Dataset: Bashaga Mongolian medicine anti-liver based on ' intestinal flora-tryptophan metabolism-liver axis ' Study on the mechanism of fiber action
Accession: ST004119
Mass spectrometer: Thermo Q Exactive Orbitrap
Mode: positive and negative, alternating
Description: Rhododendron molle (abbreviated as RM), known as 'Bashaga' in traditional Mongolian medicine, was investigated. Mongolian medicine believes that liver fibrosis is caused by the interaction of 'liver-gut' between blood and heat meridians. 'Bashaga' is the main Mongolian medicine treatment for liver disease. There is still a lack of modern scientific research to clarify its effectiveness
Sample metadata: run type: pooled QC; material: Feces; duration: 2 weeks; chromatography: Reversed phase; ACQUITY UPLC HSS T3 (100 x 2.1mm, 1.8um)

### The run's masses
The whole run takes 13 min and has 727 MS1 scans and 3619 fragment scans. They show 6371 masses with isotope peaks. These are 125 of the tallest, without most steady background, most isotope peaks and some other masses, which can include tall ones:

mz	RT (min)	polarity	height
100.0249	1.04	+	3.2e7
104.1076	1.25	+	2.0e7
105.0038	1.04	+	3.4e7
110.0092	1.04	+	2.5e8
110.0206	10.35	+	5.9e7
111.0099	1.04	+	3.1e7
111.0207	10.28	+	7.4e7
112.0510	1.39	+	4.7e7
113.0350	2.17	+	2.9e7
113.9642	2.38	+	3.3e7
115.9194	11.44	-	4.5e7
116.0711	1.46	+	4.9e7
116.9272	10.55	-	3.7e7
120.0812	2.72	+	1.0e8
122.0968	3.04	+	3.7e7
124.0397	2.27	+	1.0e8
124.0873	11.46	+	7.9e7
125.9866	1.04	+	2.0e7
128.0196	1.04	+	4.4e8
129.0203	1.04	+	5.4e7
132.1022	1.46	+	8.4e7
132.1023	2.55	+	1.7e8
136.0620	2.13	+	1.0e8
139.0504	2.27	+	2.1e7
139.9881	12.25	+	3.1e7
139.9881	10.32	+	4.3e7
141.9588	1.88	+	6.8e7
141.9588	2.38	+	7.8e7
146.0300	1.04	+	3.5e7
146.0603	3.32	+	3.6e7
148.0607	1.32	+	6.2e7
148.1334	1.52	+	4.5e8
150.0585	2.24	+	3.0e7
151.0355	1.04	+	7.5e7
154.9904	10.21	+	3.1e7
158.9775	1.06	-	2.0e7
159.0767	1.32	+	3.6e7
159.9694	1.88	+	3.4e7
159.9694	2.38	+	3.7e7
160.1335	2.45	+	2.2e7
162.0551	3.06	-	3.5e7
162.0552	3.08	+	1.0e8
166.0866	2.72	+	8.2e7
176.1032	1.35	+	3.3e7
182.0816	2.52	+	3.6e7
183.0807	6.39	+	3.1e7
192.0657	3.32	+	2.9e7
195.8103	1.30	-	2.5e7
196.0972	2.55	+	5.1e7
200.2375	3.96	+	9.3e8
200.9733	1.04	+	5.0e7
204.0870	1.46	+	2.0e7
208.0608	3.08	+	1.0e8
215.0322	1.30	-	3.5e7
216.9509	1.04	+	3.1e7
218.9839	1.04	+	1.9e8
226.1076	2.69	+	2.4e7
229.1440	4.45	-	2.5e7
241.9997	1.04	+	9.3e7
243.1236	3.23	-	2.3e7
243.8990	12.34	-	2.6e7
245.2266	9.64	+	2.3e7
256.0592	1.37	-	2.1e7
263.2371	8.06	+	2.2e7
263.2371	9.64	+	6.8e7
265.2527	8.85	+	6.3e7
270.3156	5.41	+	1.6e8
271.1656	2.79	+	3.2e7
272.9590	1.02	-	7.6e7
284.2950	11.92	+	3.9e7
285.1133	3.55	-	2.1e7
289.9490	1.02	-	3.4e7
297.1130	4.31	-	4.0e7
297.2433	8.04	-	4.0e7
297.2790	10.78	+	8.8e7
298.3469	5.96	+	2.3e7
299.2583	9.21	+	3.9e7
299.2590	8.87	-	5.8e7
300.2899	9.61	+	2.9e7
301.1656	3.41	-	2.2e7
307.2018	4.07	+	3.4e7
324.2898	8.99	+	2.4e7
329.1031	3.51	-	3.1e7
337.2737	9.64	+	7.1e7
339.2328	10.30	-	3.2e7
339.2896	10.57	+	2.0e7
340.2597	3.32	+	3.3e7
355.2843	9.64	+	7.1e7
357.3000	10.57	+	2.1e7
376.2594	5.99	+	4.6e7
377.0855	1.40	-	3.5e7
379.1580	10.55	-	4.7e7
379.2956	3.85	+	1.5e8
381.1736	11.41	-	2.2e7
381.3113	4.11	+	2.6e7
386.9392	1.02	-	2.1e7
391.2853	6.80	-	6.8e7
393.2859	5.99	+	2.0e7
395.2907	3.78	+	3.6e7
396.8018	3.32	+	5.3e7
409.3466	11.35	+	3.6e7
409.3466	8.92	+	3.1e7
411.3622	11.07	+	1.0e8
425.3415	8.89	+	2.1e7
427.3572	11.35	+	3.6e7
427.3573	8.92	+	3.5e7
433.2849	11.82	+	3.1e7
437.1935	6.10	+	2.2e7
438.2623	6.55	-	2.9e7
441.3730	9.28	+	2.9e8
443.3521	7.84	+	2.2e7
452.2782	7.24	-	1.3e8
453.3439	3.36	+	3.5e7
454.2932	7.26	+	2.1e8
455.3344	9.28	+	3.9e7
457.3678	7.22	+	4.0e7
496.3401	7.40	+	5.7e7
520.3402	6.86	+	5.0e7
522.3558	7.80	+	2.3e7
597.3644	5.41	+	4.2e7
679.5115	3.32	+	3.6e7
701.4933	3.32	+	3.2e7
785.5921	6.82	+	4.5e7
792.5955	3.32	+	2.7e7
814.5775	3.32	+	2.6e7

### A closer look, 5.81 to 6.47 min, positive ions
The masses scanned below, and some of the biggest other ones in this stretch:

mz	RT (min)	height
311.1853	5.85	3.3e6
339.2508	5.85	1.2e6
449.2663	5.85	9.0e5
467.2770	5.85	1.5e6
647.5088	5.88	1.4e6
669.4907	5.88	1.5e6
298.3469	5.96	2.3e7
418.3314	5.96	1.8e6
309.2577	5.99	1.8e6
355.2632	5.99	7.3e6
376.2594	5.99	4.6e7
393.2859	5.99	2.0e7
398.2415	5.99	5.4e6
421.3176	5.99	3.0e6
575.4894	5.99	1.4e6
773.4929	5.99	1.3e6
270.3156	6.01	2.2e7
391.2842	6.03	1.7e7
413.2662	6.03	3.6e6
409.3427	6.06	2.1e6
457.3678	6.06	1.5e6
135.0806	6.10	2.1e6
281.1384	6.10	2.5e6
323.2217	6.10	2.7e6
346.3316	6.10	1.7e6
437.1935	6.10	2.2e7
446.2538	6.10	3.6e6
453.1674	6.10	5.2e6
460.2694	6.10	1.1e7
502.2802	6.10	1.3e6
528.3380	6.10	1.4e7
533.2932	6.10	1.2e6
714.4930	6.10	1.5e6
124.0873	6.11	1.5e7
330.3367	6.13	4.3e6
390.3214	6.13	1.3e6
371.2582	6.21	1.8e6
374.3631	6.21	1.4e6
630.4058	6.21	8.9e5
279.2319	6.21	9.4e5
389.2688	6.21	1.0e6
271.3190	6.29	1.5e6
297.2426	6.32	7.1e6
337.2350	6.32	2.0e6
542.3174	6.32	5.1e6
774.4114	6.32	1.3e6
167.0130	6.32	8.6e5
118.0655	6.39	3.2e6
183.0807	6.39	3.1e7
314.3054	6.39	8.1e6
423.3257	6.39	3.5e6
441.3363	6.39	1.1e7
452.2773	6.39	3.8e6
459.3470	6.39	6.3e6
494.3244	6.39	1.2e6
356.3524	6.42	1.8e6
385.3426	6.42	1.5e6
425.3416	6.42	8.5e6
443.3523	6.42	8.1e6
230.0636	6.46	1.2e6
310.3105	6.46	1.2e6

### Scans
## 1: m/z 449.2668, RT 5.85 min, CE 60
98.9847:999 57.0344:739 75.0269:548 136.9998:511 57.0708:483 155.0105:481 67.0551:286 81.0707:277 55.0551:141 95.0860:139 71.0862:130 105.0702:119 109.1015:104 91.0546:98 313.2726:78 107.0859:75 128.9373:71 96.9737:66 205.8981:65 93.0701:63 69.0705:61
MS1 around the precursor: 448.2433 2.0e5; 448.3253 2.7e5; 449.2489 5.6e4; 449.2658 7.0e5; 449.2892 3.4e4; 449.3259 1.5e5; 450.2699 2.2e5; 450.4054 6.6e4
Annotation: By mass alone: 109.1015 C8H13+, 107.0859 C8H11+, 105.0702 C8H9+, 95.0860 C7H11+, 93.0701 C7H9+, 91.0546 C7H7+, 81.0707 C6H9+, 71.0862 C5H11+, 69.0705 C5H9+, 67.0551 C5H7+, 57.0708 C4H9+, 55.0551 C4H7+.

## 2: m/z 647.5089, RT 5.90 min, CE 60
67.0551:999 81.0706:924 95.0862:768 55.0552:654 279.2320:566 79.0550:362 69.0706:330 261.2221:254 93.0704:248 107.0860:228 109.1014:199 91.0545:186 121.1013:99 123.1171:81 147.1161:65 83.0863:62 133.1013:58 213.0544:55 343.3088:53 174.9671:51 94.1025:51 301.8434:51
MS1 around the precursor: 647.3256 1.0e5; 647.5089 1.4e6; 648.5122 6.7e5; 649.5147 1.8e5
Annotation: By mass alone: 133.1013 C10H13+, 123.1171 C9H15+, 121.1013 C9H13+, 109.1014 C8H13+, 107.0860 C8H11+, 95.0862 C7H11+, 93.0704 C7H9+, 91.0545 C7H7+, 83.0863 C6H11+, 81.0706 C6H9+, 79.0550 C6H7+, 69.0706 C5H9+, 67.0551 C5H7+. Possible markers: 91.0545 (benzyl or tropylium).

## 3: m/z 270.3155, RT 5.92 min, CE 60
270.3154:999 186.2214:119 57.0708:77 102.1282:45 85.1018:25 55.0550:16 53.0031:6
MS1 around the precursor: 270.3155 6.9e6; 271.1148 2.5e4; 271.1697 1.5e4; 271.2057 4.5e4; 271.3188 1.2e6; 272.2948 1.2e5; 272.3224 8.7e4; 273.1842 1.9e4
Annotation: The ion is C18H40N+. Class: Organonitrogen compounds.
Assigned peaks: m/z 55.0550 C4H7+; m/z 57.0708 C4H9+; m/z 85.1018 C6H13+; m/z 102.1282 C6H16N+; m/z 270.3154 C18H40N+ precursor

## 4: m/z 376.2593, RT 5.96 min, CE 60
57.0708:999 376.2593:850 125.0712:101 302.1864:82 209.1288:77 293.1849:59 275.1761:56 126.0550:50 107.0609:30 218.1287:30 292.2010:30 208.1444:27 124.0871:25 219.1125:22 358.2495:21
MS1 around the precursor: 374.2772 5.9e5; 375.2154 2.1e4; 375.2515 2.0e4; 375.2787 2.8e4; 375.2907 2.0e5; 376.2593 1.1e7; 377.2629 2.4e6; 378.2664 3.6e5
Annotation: [M+H]+ of C21H33N3O3, probably CC(C)(C)C(=O)Nc1cc(NC(=O)C(C)(C)C)cc(NC(=O)C(C)(C)C)c1. Class: Benzene and substituted derivatives.
Assigned peaks: m/z 57.0708 C4H9+ (*C(C)(C)C); m/z 125.0712 C6H9N2O+; m/z 126.0550 C6H8NO2+; m/z 209.1288 C11H17N2O2+; m/z 275.1761 C16H23N2O2+ (*c1cc(NC(=O)C(C)(C)C)cc(NC(=O)C(C)(C)C)c1); m/z 376.2593 C21H34N3O3+ precursor
Possible structures for C21H33N3O3 [M+H]+ (probability): CC(C)(C)C(=O)Nc1cc(NC(=O)C(C)(C)C)cc(NC(=O)C(C)(C)C)c1 0.74; other 0.26

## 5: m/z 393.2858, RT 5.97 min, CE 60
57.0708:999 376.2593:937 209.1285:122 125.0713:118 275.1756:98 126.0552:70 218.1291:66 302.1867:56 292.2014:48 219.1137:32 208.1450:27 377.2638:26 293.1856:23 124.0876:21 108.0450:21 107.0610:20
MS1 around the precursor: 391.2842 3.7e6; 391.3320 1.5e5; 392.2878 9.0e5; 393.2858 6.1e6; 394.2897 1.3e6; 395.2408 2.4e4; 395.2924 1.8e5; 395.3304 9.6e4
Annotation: Elutes with scan 4, and the two masses fit one molecule, C21H33N3O3, as [M+H]+ there and [M+NH4]+ here. [M+NH4]+ of C21H33N3O3, probably CC(C)(C)C(=O)Nc1cc(NC(=O)C(C)(C)C)cc(NC(=O)C(C)(C)C)c1.
Assigned peaks: m/z 57.0708 C4H9+ (*C(C)(C)C); m/z 125.0713 C6H9N2O+; m/z 126.0552 C6H8NO2+; m/z 218.1291 C12H16N3O+
Possible structures for C21H33N3O3 [M+NH4]+ (probability): CC(C)(C)C(=O)Nc1cc(NC(=O)C(C)(C)C)cc(NC(=O)C(C)(C)C)c1 0.71; CC(C)CC(=O)Nc1cc(NC(=O)C(C)(C)C)cc(NC(=O)C(C)(C)C)c1 0.03; other 0.26

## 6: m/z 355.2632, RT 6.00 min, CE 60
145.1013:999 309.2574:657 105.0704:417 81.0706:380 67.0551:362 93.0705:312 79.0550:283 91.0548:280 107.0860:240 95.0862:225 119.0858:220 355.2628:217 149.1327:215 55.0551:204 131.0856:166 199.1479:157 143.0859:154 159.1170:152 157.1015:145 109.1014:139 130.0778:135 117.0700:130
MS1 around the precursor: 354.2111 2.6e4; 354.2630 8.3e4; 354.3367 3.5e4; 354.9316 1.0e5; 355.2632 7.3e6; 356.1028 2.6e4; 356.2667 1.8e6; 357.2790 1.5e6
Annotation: [M+H-2H2O]+ of C24H38O4; best candidate, uncertain: 12-Ketolithocholic acid, CC(CCC(=O)O)C1CCC2C3CCC4CC(O)CCC4(C)C3CC(=O)C12C. Class: Steroids and steroid derivatives.
Assigned peaks: m/z 55.0551 C4H7+; m/z 67.0551 C5H7+; m/z 79.0550 C6H7+; m/z 81.0706 C6H9+; m/z 91.0548 C7H7+; m/z 93.0705 C7H9+; m/z 95.0862 C7H11+; m/z 105.0704 C8H9+; m/z 107.0860 C8H11+; m/z 109.1014 C8H13+; m/z 117.0700 C9H9+; m/z 119.0858 C9H11+; m/z 130.0778 C10H10+•; m/z 131.0856 C10H11+; m/z 143.0859 C11H11+; m/z 145.1013 C11H13+; m/z 149.1327 C11H17+; m/z 157.1015 C12H13+; m/z 159.1170 C12H15+; m/z 355.2628 C24H35O2+ precursor
Possible structures for C24H38O4 [M+H-2H2O]+ (probability): 12-Ketolithocholic acid, CC(CCC(=O)O)C1CCC2C3CCC4CC(O)CCC4(C)C3CC(=O)C12C 0.67; other 0.33

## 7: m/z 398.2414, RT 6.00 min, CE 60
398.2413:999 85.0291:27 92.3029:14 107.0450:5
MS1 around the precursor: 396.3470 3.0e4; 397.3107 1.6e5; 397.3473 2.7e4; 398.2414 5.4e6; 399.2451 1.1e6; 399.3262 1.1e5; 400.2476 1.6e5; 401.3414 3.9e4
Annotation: Elutes with scan 4, and together they fit one molecule, C21H33N3O3, as [M+H]+ there and [M+Na]+ here. [M+Na]+ of C21H33N3O3; best candidate, uncertain: CC(C)(C)C(=O)Nc1cc(NC(=O)C(C)(C)C)cc(NC(=O)C(C)(C)C)c1. Another ion of the same compound would help confirm this.
Assigned peaks: m/z 85.0291 C4H5O2+; m/z 107.0450 C2H7N2O3+; m/z 398.2413 C21H33N3NaO3+ precursor

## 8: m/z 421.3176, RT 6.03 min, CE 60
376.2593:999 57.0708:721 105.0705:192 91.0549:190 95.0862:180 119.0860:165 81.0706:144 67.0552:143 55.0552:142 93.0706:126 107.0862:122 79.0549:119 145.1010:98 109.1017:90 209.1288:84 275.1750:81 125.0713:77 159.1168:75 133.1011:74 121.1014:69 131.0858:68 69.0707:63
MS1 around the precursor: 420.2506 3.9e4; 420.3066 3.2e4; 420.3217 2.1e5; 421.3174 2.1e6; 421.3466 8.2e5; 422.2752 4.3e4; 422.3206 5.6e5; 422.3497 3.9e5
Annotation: By mass alone: 131.0858 C10H11+, 125.0713 C6H9N2O+, 121.1014 C9H13+, 119.0860 C9H11+, 109.1017 C8H13+, 107.0862 C8H11+, 105.0705 C8H9+, 95.0862 C7H11+, 93.0706 C7H9+, 91.0549 C7H7+, 81.0706 C6H9+, 79.0549 C6H7+, 69.0707 C5H9+, 67.0552 C5H7+. Possible markers: 91.0549 (benzyl or tropylium).

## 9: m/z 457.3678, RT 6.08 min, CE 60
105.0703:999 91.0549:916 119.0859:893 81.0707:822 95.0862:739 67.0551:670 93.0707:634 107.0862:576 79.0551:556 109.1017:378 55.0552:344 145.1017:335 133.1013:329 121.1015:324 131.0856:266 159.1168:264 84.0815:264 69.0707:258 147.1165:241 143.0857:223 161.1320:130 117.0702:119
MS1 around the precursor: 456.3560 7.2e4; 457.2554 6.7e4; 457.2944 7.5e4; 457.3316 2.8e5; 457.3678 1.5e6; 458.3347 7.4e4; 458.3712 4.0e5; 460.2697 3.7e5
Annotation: By mass alone: 145.1017 C11H13+, 143.0857 C11H11+, 133.1013 C10H13+, 131.0856 C10H11+, 121.1015 C9H13+, 119.0859 C9H11+, 117.0702 C9H9+, 109.1017 C8H13+, 107.0862 C8H11+, 105.0703 C8H9+, 95.0862 C7H11+, 93.0707 C7H9+, 91.0549 C7H7+, 84.0815 C5H10N+, 81.0707 C6H9+, 79.0551 C6H7+, 69.0707 C5H9+, 67.0551 C5H7+. Possible markers: 91.0549 (benzyl or tropylium), 84.0815 (lysine or pipecolate immonium).

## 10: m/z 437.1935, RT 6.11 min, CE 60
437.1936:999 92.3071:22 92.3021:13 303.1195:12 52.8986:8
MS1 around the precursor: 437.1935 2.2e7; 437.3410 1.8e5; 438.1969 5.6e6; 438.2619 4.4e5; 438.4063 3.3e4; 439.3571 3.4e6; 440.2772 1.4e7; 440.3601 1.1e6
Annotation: Best ion formula, uncertain: C24H30NaO6+. This scan alone may not settle the call.

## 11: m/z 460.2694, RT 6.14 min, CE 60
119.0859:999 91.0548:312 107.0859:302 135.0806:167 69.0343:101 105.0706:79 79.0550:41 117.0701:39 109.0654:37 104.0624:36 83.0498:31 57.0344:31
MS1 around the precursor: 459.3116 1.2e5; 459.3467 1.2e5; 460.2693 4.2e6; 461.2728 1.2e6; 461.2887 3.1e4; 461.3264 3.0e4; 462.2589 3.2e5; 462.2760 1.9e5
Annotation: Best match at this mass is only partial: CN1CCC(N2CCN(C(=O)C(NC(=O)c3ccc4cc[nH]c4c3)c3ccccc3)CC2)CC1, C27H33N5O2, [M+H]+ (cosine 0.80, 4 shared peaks). Formula candidates: C26H38NO6+ 0.88. Assuming C26H38NO6+: fragments: 135.0806 C9H11O+, 119.0859 C9H11+, 107.0859 C8H11+, 105.0706 C8H9+, 91.0548 C7H7+, 79.0550 C6H7+, 69.0343 C4H5O+.

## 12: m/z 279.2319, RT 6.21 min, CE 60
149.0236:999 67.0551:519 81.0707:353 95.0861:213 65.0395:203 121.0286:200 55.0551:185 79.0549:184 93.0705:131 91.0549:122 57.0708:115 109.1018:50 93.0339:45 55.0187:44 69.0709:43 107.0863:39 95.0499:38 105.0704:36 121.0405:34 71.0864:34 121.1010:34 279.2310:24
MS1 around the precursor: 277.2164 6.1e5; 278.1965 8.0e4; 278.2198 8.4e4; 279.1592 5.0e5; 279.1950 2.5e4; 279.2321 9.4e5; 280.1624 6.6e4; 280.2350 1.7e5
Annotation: The ion is C18H31O2+. Class: Fatty Acyls.
Assigned peaks: m/z 55.0187 C3H3O+; m/z 55.0551 C4H7+; m/z 57.0708 C4H9+; m/z 65.0395 C5H5+; m/z 67.0551 C5H7+; m/z 69.0709 C5H9+; m/z 79.0549 C6H7+; m/z 81.0707 C6H9+; m/z 91.0549 C7H7+; m/z 93.0339 C6H5O+; m/z 93.0705 C7H9+; m/z 95.0861 C7H11+; m/z 109.1018 C8H13+; m/z 279.2310 C18H31O2+ precursor

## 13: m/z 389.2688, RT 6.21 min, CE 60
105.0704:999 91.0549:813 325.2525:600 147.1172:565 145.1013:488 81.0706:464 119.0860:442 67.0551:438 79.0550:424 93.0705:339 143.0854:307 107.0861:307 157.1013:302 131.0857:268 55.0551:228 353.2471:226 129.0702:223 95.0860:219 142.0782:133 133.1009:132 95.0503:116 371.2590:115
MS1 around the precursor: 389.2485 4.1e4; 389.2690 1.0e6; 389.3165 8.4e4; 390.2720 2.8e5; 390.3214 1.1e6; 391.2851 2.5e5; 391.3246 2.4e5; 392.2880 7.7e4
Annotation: Ion C24H37O4+, likely [M+H]+ of C24H36O4; structure open.
Assigned peaks: m/z 55.0551 C4H7+; m/z 67.0551 C5H7+; m/z 79.0550 C6H7+; m/z 81.0706 C6H9+; m/z 91.0549 C7H7+; m/z 93.0705 C7H9+; m/z 95.0503 C6H7O+; m/z 95.0860 C7H11+; m/z 105.0704 C8H9+; m/z 107.0861 C8H11+; m/z 119.0860 C9H11+; m/z 129.0702 C10H9+; m/z 131.0857 C10H11+; m/z 133.1009 C10H13+; m/z 142.0782 C11H10+•; m/z 143.0854 C11H11+; m/z 145.1013 C11H13+; m/z 147.1172 C11H15+; m/z 157.1013 C12H13+; m/z 371.2590 C24H35O3+ (loss of H2O)
Possible structures for C24H36O4 [M+H]+ (probability): 3,12-Diketocholanic acid, CC(CCC(=O)O)C1CCC2C3CCC4CC(=O)CCC4(C)C3CC(=O)C12C 0.20; other 0.80

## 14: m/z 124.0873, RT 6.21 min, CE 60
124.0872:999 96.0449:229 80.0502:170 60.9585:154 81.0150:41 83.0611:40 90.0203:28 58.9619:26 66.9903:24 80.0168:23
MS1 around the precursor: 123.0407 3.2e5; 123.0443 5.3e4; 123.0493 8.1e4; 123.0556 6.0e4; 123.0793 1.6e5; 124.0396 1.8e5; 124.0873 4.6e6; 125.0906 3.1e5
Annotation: Best ion formula, uncertain: C6H10N3+. This spectrum alone may not be enough to confirm it.

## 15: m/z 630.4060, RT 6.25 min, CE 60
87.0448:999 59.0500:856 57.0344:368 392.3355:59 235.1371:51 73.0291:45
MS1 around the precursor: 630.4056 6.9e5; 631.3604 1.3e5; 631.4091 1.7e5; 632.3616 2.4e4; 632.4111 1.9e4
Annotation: By mass alone: 87.0448 C4H7O2+, 59.0500 C3H7O+.

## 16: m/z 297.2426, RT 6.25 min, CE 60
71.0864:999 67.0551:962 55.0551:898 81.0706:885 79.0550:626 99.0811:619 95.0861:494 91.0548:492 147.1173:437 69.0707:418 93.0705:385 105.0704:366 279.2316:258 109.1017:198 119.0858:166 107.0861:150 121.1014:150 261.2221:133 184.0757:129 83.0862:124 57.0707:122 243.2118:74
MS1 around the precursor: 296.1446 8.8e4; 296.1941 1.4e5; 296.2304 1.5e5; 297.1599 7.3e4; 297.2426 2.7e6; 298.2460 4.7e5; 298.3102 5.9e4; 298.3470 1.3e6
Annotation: A weak lead: FA 18:2;O, C18H32O3, [M+H]+.
Assigned peaks: m/z 55.0551 C4H7+; m/z 57.0707 C4H9+; m/z 67.0551 C5H7+; m/z 69.0707 C5H9+; m/z 71.0864 C5H11+; m/z 79.0550 C6H7+; m/z 81.0706 C6H9+; m/z 83.0862 C6H11+; m/z 91.0548 C7H7+; m/z 93.0705 C7H9+; m/z 95.0861 C7H11+; m/z 99.0811 C6H11O+; m/z 105.0704 C8H9+; m/z 107.0861 C8H11+; m/z 109.1017 C8H13+; m/z 119.0858 C9H11+; m/z 121.1014 C9H13+; m/z 147.1173 C11H15+; m/z 243.2118 C18H27+ (loss of 3 H2O); m/z 261.2221 C18H29O+ (loss of 2 H2O)

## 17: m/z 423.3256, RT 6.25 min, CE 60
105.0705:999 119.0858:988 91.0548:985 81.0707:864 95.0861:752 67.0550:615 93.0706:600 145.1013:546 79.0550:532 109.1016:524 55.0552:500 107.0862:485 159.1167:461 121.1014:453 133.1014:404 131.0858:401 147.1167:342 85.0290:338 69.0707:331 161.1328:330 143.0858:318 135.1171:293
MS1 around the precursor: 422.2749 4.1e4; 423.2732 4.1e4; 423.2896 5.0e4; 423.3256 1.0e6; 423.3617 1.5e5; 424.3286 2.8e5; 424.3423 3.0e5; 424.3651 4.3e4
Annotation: By mass alone: 161.1328 C12H17+, 145.1013 C11H13+, 143.0858 C11H11+, 135.1171 C10H15+, 133.1014 C10H13+, 131.0858 C10H11+, 121.1014 C9H13+, 119.0858 C9H11+, 109.1016 C8H13+, 107.0862 C8H11+, 105.0705 C8H9+, 95.0861 C7H11+, 93.0706 C7H9+, 91.0548 C7H7+, 85.0290 C4H5O2+, 81.0707 C6H9+, 79.0550 C6H7+, 69.0707 C5H9+, 67.0550 C5H7+. Possible markers: 91.0548 (benzyl or tropylium).

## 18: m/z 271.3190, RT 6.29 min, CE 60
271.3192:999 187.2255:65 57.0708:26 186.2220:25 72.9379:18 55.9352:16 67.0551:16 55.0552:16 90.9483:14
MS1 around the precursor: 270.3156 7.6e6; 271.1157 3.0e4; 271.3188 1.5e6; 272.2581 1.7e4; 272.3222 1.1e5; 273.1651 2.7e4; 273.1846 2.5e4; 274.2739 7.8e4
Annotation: The ion is C18H40N+. The selected precursor is its M+1 isotope peak.

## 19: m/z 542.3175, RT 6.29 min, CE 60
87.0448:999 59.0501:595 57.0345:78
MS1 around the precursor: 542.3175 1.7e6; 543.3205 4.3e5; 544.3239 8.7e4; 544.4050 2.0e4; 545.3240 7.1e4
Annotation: Best ion formula, uncertain: C24H48NO12+.
Assigned peaks: m/z 57.0345 C3H5O+; m/z 59.0501 C3H7O+; m/z 87.0448 C4H7O2+

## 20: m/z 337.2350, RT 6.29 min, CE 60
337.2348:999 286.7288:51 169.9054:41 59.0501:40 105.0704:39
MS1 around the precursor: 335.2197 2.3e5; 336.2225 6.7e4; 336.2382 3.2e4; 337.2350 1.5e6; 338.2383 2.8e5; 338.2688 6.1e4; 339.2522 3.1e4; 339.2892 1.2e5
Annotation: The ion is C18H34NaO4+. Another ion of the same compound would help confirm this.

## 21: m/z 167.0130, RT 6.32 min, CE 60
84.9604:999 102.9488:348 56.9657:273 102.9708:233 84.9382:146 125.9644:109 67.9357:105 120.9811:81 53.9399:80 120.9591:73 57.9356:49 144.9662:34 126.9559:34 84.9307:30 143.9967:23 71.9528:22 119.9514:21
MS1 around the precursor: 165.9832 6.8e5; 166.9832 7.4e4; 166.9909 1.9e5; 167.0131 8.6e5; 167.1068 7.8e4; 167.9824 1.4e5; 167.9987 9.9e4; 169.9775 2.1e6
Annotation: Reads as inorganic or metal-containing ion. This scan alone may not settle the call.

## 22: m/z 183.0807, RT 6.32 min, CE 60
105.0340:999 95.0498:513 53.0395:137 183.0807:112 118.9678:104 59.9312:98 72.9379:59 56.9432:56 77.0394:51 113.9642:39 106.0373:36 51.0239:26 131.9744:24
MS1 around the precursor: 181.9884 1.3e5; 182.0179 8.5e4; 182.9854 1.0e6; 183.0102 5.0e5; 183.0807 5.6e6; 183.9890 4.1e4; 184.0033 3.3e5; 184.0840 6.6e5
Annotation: [M+H]+ of C13H10O, probably Benzophenone, O=C(c1ccccc1)c1ccccc1. Class: Benzene and substituted derivatives.
Assigned peaks: m/z 53.0395 C4H5+; m/z 77.0394 C6H5+ phenyl; m/z 95.0498 C6H7O+ (loss of C7H4); m/z 105.0340 C7H5O+ benzoyl; m/z 183.0807 C13H11O+ precursor
Possible structures for C13H10O [M+H]+ (probability): Benzophenone, O=C(c1ccccc1)c1ccccc1 0.89; other 0.11

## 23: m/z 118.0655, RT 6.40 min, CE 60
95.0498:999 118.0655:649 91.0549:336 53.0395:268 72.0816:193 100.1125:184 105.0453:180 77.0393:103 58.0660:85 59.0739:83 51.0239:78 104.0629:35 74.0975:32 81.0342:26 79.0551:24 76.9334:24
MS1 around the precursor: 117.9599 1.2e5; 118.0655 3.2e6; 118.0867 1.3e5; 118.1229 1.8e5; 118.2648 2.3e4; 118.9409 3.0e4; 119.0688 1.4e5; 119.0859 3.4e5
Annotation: The ion is C8H8N+.

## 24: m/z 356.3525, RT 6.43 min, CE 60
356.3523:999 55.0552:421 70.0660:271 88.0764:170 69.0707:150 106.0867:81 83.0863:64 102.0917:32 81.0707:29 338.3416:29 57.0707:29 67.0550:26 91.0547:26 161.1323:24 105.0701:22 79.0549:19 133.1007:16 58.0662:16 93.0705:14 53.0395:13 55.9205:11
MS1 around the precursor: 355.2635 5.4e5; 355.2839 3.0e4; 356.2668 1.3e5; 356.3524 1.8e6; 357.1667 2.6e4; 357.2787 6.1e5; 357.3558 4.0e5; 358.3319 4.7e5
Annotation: Tentatively n-oleyldiethanolamine, CCCCCCCCC=CCCCCCCCCN(CCO)CCO or a related isomer (C22H45NO2, [M+H]+).
Assigned peaks: m/z 55.0552 C4H7+; m/z 57.0707 C4H9+; m/z 67.0550 C5H7+; m/z 69.0707 C5H9+; m/z 70.0660 C4H8N+; m/z 79.0549 C6H7+; m/z 81.0707 C6H9+; m/z 83.0863 C6H11+; m/z 88.0764 C4H10NO+; m/z 91.0547 C7H7+; m/z 102.0917 C5H12NO+; m/z 105.0701 C8H9+; m/z 106.0867 C4H12NO2+; m/z 161.1323 C12H17+; m/z 356.3523 C22H46NO2+ precursor

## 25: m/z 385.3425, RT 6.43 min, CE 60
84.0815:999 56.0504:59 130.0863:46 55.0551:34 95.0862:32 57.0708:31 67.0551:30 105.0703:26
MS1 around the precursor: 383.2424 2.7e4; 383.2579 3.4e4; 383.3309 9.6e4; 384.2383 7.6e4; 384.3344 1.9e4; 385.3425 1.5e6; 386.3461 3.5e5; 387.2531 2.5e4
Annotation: Ion C22H45N2O3+, likely [M+H]+ of C22H44N2O3; structure open. Class: Carboxylic acids and derivatives.
Assigned peaks: m/z 56.0504 C3H6N+; m/z 84.0815 C5H10N+; m/z 130.0863 C6H12NO2+
Possible structures for C22H44N2O3 [M+H]+ (probability): 2-amino-6-(hexadecanoylamino)hexanoic acid, CCCCCCCCCCCCCCCC(=O)NCCCCC(N)C(=O)O 0.18; Lys-C16:0, CCCCCCCCCCCCCCCC(=O)NC(CCCCN)C(=O)O 0.12; other 0.70

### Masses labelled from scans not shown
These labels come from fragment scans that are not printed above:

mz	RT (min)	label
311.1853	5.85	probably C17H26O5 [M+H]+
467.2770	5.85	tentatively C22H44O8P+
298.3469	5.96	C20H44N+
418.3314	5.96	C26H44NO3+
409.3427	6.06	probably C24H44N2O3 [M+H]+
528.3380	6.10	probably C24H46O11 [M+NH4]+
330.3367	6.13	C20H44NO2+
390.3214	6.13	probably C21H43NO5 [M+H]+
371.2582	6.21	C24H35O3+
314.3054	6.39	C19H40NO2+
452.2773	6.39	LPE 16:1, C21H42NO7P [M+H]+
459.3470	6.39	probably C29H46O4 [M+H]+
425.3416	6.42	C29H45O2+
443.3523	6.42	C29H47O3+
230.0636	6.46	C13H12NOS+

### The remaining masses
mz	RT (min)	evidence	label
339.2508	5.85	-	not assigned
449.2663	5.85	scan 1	not assigned
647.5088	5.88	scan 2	not assigned
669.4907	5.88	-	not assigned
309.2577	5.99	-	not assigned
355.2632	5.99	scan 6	tentatively 12-Ketolithocholic acid, C24H38O4 [M+H-2H2O]+
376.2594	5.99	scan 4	likely CC(C)(C)C(=O)Nc1cc(NC(=O)C(C)(C)C)cc(NC(=O)C(C)(C)C)c1, C21H33N3O3 [M+H]+, usually a lab contaminant
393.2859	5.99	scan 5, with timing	probably [M+NH4]+ of the molecule that gives 376.2594 (C21H33N3O3), usually a lab contaminant
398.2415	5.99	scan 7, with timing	probably [M+Na]+ of the molecule that gives 376.2594 (C21H33N3O3), usually a lab contaminant
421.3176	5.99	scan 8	not assigned
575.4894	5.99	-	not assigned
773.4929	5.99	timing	probably [2M+Na]+ of the molecule that gives 376.2594 (C21H33N3O3), usually a lab contaminant
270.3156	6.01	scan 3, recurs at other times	C18H40N+ (perhaps background, or a peak's tail)
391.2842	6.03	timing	probably [M+H]+ of the molecule that gives 355.2632 (tentatively 12-Ketolithocholic acid)
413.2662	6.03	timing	probably [M+Na]+ of the molecule that gives 355.2632 (tentatively 12-Ketolithocholic acid)
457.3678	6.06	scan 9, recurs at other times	not assigned (perhaps background, or a peak's tail)
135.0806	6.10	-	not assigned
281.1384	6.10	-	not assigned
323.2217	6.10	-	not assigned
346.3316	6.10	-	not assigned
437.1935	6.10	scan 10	tentatively C24H30NaO6+
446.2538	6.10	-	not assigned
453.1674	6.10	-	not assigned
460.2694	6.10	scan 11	not assigned
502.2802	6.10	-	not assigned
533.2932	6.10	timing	probably [M+Na]+ of the molecule that gives 528.3380 (C24H46O11)
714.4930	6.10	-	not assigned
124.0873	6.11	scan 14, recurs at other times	tentatively C6H10N3+ (perhaps background, or a peak's tail)
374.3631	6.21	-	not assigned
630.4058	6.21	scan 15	not assigned
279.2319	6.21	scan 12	C18H31O2+
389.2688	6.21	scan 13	probably C24H36O4 [M+H]+
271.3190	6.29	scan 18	perhaps an isotope peak of C18H40N+
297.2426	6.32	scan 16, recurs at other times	tentatively FA 18:2;O, C18H32O3 [M+H]+ (perhaps background, or a peak's tail)
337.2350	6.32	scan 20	probably C18H34NaO4+
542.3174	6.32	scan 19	tentatively C24H48NO12+
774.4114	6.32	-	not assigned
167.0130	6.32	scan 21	probably an inorganic or metal-containing ion
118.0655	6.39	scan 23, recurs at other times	probably C8H8N+ (perhaps background, or a peak's tail)
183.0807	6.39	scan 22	likely Benzophenone, C13H10O [M+H]+, usually a lab contaminant
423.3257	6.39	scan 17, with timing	probably [M+H-2H2O]+ of the molecule that gives 459.3470 (C29H46O4)
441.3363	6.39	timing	probably [M+H-H2O]+ of the molecule that gives 459.3470 (C29H46O4)
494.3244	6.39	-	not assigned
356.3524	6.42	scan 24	tentatively n-oleyldiethanolamine or an isomer, C22H45NO2 [M+H]+, usually a lab contaminant
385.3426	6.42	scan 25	probably C22H44N2O3 [M+H]+
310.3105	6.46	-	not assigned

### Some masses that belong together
- At 5.99 min, 4 masses probably come from one molecule, likely CC(C)(C)C(=O)Nc1cc(NC(=O)C(C)(C)C)cc(NC(=O)C(C)(C)C)c1 (C21H33N3O3), usually a lab contaminant: 376.2594 [M+H]+, 398.2415 [M+Na]+, 393.2859 [M+NH4]+ and 773.4929 [2M+Na]+.
- At 5.99 min, 3 masses probably come from one molecule, tentatively 12-Ketolithocholic acid (C24H38O4): 355.2632 [M+H-2H2O]+, 391.2842 [M+H]+ and 413.2662 [M+Na]+.
- At 6.10 min, 2 masses probably come from one molecule, C24H46O11: 528.3380 [M+NH4]+ and 533.2932 [M+Na]+.
- At 6.39 min, 3 masses probably come from one molecule, C29H46O4: 459.3470 [M+H]+, 441.3363 [M+H-H2O]+ and 423.3257 [M+H-2H2O]+.